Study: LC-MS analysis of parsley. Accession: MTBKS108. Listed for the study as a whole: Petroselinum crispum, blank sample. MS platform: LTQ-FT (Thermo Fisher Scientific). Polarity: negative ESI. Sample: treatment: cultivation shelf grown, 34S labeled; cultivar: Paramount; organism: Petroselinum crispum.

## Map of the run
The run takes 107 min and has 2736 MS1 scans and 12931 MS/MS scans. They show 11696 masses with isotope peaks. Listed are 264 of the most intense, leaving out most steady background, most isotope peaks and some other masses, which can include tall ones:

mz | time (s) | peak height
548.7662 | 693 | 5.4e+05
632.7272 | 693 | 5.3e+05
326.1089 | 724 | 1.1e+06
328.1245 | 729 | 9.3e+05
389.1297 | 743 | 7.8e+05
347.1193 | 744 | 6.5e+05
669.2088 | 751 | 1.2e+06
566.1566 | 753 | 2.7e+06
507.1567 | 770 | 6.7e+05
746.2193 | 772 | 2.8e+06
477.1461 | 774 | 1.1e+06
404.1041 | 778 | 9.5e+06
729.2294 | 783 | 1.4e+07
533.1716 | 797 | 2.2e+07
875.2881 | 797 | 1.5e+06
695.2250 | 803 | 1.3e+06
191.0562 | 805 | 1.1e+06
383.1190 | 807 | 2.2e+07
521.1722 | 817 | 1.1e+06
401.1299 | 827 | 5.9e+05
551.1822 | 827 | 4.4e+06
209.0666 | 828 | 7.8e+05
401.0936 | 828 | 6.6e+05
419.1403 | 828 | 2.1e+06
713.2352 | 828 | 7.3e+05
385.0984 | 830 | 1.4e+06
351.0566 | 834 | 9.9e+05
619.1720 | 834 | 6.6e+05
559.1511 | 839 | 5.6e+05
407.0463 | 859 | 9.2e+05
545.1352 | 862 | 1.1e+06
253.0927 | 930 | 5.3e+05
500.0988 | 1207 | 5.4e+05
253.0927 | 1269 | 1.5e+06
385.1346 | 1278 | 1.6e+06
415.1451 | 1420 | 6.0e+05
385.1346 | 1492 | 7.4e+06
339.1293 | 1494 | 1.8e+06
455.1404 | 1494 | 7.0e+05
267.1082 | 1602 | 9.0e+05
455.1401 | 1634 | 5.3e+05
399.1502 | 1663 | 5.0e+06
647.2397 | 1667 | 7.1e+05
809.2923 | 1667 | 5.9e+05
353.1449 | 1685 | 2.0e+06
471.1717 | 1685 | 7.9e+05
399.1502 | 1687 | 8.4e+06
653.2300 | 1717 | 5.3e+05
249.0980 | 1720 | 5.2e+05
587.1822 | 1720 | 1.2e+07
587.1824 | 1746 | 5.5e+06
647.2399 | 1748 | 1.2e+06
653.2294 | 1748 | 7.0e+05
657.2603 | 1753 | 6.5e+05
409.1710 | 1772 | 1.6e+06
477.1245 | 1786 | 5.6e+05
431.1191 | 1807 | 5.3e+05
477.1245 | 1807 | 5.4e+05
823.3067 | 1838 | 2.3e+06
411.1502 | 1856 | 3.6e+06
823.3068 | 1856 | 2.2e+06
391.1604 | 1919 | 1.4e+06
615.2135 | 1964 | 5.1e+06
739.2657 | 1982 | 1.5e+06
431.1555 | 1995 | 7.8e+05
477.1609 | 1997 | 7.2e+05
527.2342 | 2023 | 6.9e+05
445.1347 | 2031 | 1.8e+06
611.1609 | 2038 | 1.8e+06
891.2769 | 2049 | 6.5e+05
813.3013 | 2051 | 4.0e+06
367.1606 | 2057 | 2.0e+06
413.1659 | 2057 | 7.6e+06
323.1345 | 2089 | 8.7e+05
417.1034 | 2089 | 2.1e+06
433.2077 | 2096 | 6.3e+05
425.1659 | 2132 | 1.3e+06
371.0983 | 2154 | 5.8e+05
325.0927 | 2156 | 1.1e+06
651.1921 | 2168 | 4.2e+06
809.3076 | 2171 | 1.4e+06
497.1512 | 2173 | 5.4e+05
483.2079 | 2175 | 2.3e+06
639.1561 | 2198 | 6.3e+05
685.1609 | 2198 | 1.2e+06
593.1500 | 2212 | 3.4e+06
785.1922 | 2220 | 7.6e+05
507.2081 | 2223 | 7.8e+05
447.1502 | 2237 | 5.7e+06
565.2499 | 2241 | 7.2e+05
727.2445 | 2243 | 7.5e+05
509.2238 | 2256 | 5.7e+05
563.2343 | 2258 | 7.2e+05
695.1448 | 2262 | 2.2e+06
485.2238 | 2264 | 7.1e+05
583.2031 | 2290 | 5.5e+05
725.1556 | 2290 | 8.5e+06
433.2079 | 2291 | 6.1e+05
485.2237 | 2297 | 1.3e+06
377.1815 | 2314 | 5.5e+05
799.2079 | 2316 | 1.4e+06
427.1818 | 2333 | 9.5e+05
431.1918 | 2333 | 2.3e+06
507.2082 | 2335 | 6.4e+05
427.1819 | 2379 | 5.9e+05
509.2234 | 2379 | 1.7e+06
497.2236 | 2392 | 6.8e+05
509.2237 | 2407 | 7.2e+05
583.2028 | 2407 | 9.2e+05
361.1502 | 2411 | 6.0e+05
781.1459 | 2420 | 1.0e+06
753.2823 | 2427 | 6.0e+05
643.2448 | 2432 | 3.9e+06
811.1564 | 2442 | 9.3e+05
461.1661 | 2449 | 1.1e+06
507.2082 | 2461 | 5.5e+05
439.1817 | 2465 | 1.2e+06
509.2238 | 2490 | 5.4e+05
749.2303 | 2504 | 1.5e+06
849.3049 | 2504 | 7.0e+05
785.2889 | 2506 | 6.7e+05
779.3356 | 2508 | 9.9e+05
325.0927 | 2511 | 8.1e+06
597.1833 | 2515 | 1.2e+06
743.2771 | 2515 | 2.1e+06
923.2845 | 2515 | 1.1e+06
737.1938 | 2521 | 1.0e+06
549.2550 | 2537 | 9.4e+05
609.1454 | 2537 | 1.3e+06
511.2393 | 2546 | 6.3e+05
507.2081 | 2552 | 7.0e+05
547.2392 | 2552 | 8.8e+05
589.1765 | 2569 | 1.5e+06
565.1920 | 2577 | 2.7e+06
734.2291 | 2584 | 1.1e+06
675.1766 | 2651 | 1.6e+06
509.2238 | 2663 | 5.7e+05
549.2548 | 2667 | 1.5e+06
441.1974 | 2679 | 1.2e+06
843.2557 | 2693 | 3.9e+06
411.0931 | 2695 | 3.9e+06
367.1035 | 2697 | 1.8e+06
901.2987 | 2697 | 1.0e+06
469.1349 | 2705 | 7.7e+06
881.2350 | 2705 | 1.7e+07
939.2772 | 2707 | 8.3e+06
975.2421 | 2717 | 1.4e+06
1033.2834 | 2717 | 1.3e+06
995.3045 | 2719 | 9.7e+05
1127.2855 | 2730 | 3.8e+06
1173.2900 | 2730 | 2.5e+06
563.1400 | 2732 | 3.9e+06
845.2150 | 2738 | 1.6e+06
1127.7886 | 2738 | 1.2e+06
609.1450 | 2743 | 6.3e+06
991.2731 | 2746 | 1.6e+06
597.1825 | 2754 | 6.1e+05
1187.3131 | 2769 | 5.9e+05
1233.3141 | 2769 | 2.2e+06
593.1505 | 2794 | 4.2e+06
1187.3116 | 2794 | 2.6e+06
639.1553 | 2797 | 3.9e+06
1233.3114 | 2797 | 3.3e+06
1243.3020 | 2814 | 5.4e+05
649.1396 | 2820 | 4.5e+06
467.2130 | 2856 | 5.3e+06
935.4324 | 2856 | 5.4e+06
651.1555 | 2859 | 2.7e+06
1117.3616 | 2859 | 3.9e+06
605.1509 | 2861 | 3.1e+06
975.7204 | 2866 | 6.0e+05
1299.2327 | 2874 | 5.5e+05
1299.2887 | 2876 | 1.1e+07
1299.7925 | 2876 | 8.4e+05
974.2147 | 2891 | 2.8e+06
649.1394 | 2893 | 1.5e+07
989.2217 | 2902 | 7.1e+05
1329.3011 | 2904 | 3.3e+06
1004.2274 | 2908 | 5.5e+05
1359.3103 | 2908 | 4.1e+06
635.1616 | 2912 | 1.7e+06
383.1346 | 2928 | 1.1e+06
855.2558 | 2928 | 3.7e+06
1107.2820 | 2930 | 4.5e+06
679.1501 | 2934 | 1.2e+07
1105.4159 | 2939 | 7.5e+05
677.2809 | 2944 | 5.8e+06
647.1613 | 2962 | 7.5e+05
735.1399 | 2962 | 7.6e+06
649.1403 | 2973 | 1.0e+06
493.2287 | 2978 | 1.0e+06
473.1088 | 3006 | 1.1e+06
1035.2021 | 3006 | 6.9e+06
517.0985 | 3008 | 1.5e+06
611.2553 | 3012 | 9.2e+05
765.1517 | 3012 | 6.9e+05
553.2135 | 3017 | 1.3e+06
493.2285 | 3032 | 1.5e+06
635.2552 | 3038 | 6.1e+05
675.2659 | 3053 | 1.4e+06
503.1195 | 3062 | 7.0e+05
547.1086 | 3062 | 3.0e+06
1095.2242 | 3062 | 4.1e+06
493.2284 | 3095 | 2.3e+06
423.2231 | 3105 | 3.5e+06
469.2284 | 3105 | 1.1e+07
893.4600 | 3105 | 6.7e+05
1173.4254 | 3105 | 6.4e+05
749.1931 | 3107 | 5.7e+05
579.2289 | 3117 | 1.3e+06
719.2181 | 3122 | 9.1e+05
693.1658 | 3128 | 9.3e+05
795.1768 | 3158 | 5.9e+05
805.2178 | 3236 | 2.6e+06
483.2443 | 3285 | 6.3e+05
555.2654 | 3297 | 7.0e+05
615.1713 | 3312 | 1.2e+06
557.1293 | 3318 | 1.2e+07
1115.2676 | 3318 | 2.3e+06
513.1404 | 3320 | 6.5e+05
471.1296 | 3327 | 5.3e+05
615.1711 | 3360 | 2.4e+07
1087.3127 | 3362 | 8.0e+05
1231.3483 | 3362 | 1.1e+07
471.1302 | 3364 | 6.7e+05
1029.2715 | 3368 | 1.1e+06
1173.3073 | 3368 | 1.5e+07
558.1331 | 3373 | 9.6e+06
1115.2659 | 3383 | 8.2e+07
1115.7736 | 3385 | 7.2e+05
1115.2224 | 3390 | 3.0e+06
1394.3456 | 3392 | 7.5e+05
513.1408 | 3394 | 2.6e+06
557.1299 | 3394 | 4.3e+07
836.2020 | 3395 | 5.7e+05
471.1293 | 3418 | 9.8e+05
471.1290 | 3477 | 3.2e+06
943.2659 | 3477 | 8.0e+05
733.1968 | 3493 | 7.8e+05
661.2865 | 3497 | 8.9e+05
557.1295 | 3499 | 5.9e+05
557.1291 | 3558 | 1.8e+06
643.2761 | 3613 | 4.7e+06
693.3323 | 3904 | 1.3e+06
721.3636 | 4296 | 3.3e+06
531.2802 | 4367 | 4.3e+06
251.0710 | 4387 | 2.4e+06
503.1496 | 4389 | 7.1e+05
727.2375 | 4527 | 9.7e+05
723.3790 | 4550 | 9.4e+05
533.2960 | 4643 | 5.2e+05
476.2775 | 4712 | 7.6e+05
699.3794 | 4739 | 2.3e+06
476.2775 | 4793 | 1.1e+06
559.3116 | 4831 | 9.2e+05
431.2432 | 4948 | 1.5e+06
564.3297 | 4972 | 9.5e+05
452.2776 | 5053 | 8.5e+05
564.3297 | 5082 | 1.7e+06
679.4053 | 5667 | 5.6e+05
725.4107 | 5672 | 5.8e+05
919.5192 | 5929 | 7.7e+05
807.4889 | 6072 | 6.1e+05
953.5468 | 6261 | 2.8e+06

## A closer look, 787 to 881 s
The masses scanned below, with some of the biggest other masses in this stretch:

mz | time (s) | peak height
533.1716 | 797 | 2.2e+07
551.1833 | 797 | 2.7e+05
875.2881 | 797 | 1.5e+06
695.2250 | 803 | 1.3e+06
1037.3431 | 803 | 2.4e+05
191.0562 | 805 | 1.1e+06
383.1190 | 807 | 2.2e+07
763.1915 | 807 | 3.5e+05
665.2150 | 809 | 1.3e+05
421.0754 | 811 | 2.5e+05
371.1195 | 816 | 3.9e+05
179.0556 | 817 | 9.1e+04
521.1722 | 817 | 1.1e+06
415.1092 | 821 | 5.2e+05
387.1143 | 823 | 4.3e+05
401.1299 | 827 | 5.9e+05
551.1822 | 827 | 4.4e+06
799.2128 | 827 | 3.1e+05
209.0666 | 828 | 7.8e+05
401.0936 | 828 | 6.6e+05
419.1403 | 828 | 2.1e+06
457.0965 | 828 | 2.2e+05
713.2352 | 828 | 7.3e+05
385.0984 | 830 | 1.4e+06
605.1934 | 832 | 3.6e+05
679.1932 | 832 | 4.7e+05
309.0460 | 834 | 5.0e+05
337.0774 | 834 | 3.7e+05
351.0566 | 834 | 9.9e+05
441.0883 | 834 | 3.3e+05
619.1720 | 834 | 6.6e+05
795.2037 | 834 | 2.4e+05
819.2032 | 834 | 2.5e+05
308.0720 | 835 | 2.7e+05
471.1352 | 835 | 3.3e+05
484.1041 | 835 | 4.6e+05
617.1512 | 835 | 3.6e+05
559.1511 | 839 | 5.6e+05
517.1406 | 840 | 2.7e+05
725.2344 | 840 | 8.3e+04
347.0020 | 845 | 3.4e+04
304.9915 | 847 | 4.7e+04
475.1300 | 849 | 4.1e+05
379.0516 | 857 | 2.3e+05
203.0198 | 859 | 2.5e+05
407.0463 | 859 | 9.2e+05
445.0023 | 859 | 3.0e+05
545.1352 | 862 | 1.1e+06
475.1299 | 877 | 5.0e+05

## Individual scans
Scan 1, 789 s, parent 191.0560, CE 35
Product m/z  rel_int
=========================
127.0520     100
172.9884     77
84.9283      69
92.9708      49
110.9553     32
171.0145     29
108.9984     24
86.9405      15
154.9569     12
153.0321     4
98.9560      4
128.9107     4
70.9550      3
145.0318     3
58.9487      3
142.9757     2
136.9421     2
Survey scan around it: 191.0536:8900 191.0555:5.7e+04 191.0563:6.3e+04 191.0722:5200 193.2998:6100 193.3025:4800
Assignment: Best ion formula, uncertain: C7H11O6-. Much of the strong signal is not assigned to this ion. The spectrum may be mixed.

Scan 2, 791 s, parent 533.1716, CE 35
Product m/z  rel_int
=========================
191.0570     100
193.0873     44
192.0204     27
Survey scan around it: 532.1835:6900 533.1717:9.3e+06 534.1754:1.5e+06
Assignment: Best ion formula, uncertain: C19H33O17-. Confidence 0.71.
Peaks: 191.0570 = C7H11O6-; 193.0873 = C11H13O3-

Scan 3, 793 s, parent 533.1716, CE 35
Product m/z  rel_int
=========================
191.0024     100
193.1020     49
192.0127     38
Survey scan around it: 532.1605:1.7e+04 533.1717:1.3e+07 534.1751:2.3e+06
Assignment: Best ion formula, uncertain: C19H33O17-. A better scan would help confirm this. Much of the strong signal is not assigned to this ion.

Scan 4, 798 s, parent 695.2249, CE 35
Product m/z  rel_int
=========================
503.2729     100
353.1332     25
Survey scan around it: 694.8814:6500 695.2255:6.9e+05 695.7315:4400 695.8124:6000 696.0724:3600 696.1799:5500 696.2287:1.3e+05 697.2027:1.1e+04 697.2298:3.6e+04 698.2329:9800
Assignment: Candidate ion formulas, none certain: C36H40O12P- 0.26. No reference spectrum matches.

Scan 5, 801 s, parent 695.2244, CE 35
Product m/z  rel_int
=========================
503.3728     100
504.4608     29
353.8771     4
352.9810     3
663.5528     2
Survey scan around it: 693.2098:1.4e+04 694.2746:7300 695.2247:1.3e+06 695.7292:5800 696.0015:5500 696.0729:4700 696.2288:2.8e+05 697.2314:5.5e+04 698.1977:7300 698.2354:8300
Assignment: Best ion formula, uncertain: C25H43O22-. Much of the strong signal is not assigned to this ion.

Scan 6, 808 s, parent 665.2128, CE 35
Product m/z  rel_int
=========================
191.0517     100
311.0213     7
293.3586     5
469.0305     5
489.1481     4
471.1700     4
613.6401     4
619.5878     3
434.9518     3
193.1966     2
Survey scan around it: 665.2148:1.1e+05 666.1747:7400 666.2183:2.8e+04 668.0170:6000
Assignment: Best ion formula, uncertain: C24H41O21-.

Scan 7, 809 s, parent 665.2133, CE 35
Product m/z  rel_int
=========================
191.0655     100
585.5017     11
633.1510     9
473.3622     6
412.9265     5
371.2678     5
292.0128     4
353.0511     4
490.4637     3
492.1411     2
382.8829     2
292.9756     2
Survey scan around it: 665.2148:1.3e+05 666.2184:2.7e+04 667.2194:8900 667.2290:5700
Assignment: Candidate ion formulas, none certain: C29H37N4O12S- 0.10. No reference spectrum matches.

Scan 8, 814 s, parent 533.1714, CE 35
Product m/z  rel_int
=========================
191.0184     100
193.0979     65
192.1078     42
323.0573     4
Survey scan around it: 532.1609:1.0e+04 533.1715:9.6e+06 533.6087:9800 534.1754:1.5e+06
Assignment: Candidate ion formulas, none certain: C30H27F2N2O3S- 0.46. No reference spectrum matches.

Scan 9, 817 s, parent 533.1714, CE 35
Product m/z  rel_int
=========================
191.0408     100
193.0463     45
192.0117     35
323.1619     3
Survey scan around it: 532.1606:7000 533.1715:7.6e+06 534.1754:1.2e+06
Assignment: Candidate ion formulas, none certain: C24H29N4O8S- 0.25. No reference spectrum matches.

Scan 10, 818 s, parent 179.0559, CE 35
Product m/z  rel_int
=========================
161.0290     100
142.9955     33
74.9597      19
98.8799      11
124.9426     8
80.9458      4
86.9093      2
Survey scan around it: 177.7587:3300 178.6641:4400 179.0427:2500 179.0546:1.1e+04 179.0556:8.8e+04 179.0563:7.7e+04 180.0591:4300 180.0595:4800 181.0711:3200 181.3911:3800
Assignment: Best ion formula, uncertain: C6H11O6-. Much of the strong signal is not assigned to this ion. The spectrum may be mixed.

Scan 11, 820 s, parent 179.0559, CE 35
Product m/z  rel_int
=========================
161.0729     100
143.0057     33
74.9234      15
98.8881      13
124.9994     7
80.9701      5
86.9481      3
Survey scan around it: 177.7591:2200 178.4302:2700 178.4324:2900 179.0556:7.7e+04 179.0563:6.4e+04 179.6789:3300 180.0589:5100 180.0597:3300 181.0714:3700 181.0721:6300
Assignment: Best ion formula, uncertain: C6H11O6-. Much of the strong signal is not assigned to this ion. The spectrum may be mixed.

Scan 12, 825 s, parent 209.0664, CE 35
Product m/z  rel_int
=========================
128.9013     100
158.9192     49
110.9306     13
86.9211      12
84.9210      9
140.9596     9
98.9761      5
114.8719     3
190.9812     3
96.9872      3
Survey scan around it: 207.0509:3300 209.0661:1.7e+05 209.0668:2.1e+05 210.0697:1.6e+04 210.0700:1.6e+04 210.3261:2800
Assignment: Best ion formula, uncertain: C7H13O7-. Much of the strong signal is not assigned to this ion.

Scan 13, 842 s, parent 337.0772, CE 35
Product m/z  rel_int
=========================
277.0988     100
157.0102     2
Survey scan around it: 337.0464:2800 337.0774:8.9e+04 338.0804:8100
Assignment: Candidate ion formulas, none certain: C16H15ClFN2O3- 0.35. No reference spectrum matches.

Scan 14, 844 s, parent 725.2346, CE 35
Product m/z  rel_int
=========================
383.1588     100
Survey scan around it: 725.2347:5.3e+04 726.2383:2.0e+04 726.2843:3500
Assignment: Candidate ion formulas, none certain: C37H42O13P- 0.09. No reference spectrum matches.

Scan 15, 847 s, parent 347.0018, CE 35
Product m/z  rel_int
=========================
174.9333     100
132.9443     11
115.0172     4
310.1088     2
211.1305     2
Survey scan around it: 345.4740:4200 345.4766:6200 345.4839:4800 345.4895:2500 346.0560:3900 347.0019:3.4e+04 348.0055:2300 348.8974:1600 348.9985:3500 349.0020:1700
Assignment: Reads as inorganic or metal-containing ion. Confidence 0.65.

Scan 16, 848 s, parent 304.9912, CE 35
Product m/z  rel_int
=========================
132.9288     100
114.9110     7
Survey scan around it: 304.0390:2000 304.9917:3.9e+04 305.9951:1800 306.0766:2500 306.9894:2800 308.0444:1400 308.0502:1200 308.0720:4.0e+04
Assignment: Reads as inorganic or metal-containing ion. Confidence 0.65.

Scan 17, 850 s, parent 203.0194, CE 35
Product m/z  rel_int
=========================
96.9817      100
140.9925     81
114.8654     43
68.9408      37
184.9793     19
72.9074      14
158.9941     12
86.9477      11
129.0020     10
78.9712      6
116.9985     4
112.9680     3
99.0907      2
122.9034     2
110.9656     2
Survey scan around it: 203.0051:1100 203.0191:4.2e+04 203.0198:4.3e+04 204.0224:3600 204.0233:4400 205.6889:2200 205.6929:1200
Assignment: Reads as inorganic or metal-containing ion. Confidence 0.65. The spectrum may be mixed.

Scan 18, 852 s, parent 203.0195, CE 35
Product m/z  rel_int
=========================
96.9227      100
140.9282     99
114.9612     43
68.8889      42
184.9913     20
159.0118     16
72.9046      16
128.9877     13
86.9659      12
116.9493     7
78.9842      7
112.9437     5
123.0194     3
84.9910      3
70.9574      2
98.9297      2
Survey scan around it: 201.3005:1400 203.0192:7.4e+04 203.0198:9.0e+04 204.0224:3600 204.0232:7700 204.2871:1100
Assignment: Reads as inorganic or metal-containing ion. Confidence 0.65.

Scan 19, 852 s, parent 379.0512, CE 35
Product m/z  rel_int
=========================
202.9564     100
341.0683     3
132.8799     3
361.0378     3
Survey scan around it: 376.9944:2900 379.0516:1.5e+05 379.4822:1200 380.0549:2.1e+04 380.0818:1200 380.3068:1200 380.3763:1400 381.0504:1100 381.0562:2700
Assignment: Reads as inorganic or metal-containing ion. Confidence 0.65.

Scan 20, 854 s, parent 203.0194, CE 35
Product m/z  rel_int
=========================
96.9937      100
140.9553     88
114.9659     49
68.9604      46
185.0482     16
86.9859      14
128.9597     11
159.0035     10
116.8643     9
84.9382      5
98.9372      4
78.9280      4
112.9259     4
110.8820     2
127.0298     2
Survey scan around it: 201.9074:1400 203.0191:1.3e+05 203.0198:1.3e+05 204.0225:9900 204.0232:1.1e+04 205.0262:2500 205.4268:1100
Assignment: Reads as inorganic or metal-containing ion. Confidence 0.65. The spectrum may be mixed.

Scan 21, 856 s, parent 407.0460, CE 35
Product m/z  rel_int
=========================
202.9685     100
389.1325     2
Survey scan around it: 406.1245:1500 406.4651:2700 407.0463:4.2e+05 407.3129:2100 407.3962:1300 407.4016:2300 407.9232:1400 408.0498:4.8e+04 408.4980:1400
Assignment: Reads as inorganic or metal-containing ion. Confidence 0.65.

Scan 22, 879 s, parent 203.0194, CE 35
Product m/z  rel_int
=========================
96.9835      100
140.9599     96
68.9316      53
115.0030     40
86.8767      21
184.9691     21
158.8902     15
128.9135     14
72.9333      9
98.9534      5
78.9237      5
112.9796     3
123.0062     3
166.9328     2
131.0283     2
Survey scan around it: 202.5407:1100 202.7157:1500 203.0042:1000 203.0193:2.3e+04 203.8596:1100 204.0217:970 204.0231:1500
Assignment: Reads as inorganic or metal-containing ion. Confidence 0.65.

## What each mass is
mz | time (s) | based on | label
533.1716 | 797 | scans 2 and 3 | tentatively C19H33O17-
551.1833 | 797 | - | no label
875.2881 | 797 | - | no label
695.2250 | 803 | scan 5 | tentatively C25H43O22- (the spectrum may be mixed)
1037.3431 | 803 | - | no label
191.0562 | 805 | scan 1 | tentatively C7H11O6- (the spectrum may be mixed)
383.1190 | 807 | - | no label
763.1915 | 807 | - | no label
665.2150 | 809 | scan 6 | tentatively C24H41O21-
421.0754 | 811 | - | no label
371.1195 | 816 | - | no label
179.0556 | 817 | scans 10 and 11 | tentatively C6H11O6- (the spectrum may be mixed)
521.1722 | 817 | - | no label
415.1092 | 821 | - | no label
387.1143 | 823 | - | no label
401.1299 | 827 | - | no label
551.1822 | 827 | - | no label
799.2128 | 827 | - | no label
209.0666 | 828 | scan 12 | tentatively C7H13O7- (the spectrum may be mixed)
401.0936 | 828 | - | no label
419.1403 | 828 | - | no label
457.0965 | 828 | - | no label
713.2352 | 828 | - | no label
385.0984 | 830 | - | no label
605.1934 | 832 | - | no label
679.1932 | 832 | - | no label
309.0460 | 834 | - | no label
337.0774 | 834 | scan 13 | no label
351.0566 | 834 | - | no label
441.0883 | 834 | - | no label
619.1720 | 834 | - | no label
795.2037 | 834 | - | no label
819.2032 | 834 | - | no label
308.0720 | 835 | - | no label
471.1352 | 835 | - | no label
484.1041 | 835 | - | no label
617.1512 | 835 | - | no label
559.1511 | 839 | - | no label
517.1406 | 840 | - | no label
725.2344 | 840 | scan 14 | no label
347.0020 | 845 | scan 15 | probably an inorganic or metal-containing ion
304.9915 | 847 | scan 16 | probably an inorganic or metal-containing ion
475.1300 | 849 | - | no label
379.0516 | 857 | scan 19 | probably an inorganic or metal-containing ion
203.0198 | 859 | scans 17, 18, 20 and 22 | probably an inorganic or metal-containing ion
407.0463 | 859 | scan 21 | probably an inorganic or metal-containing ion
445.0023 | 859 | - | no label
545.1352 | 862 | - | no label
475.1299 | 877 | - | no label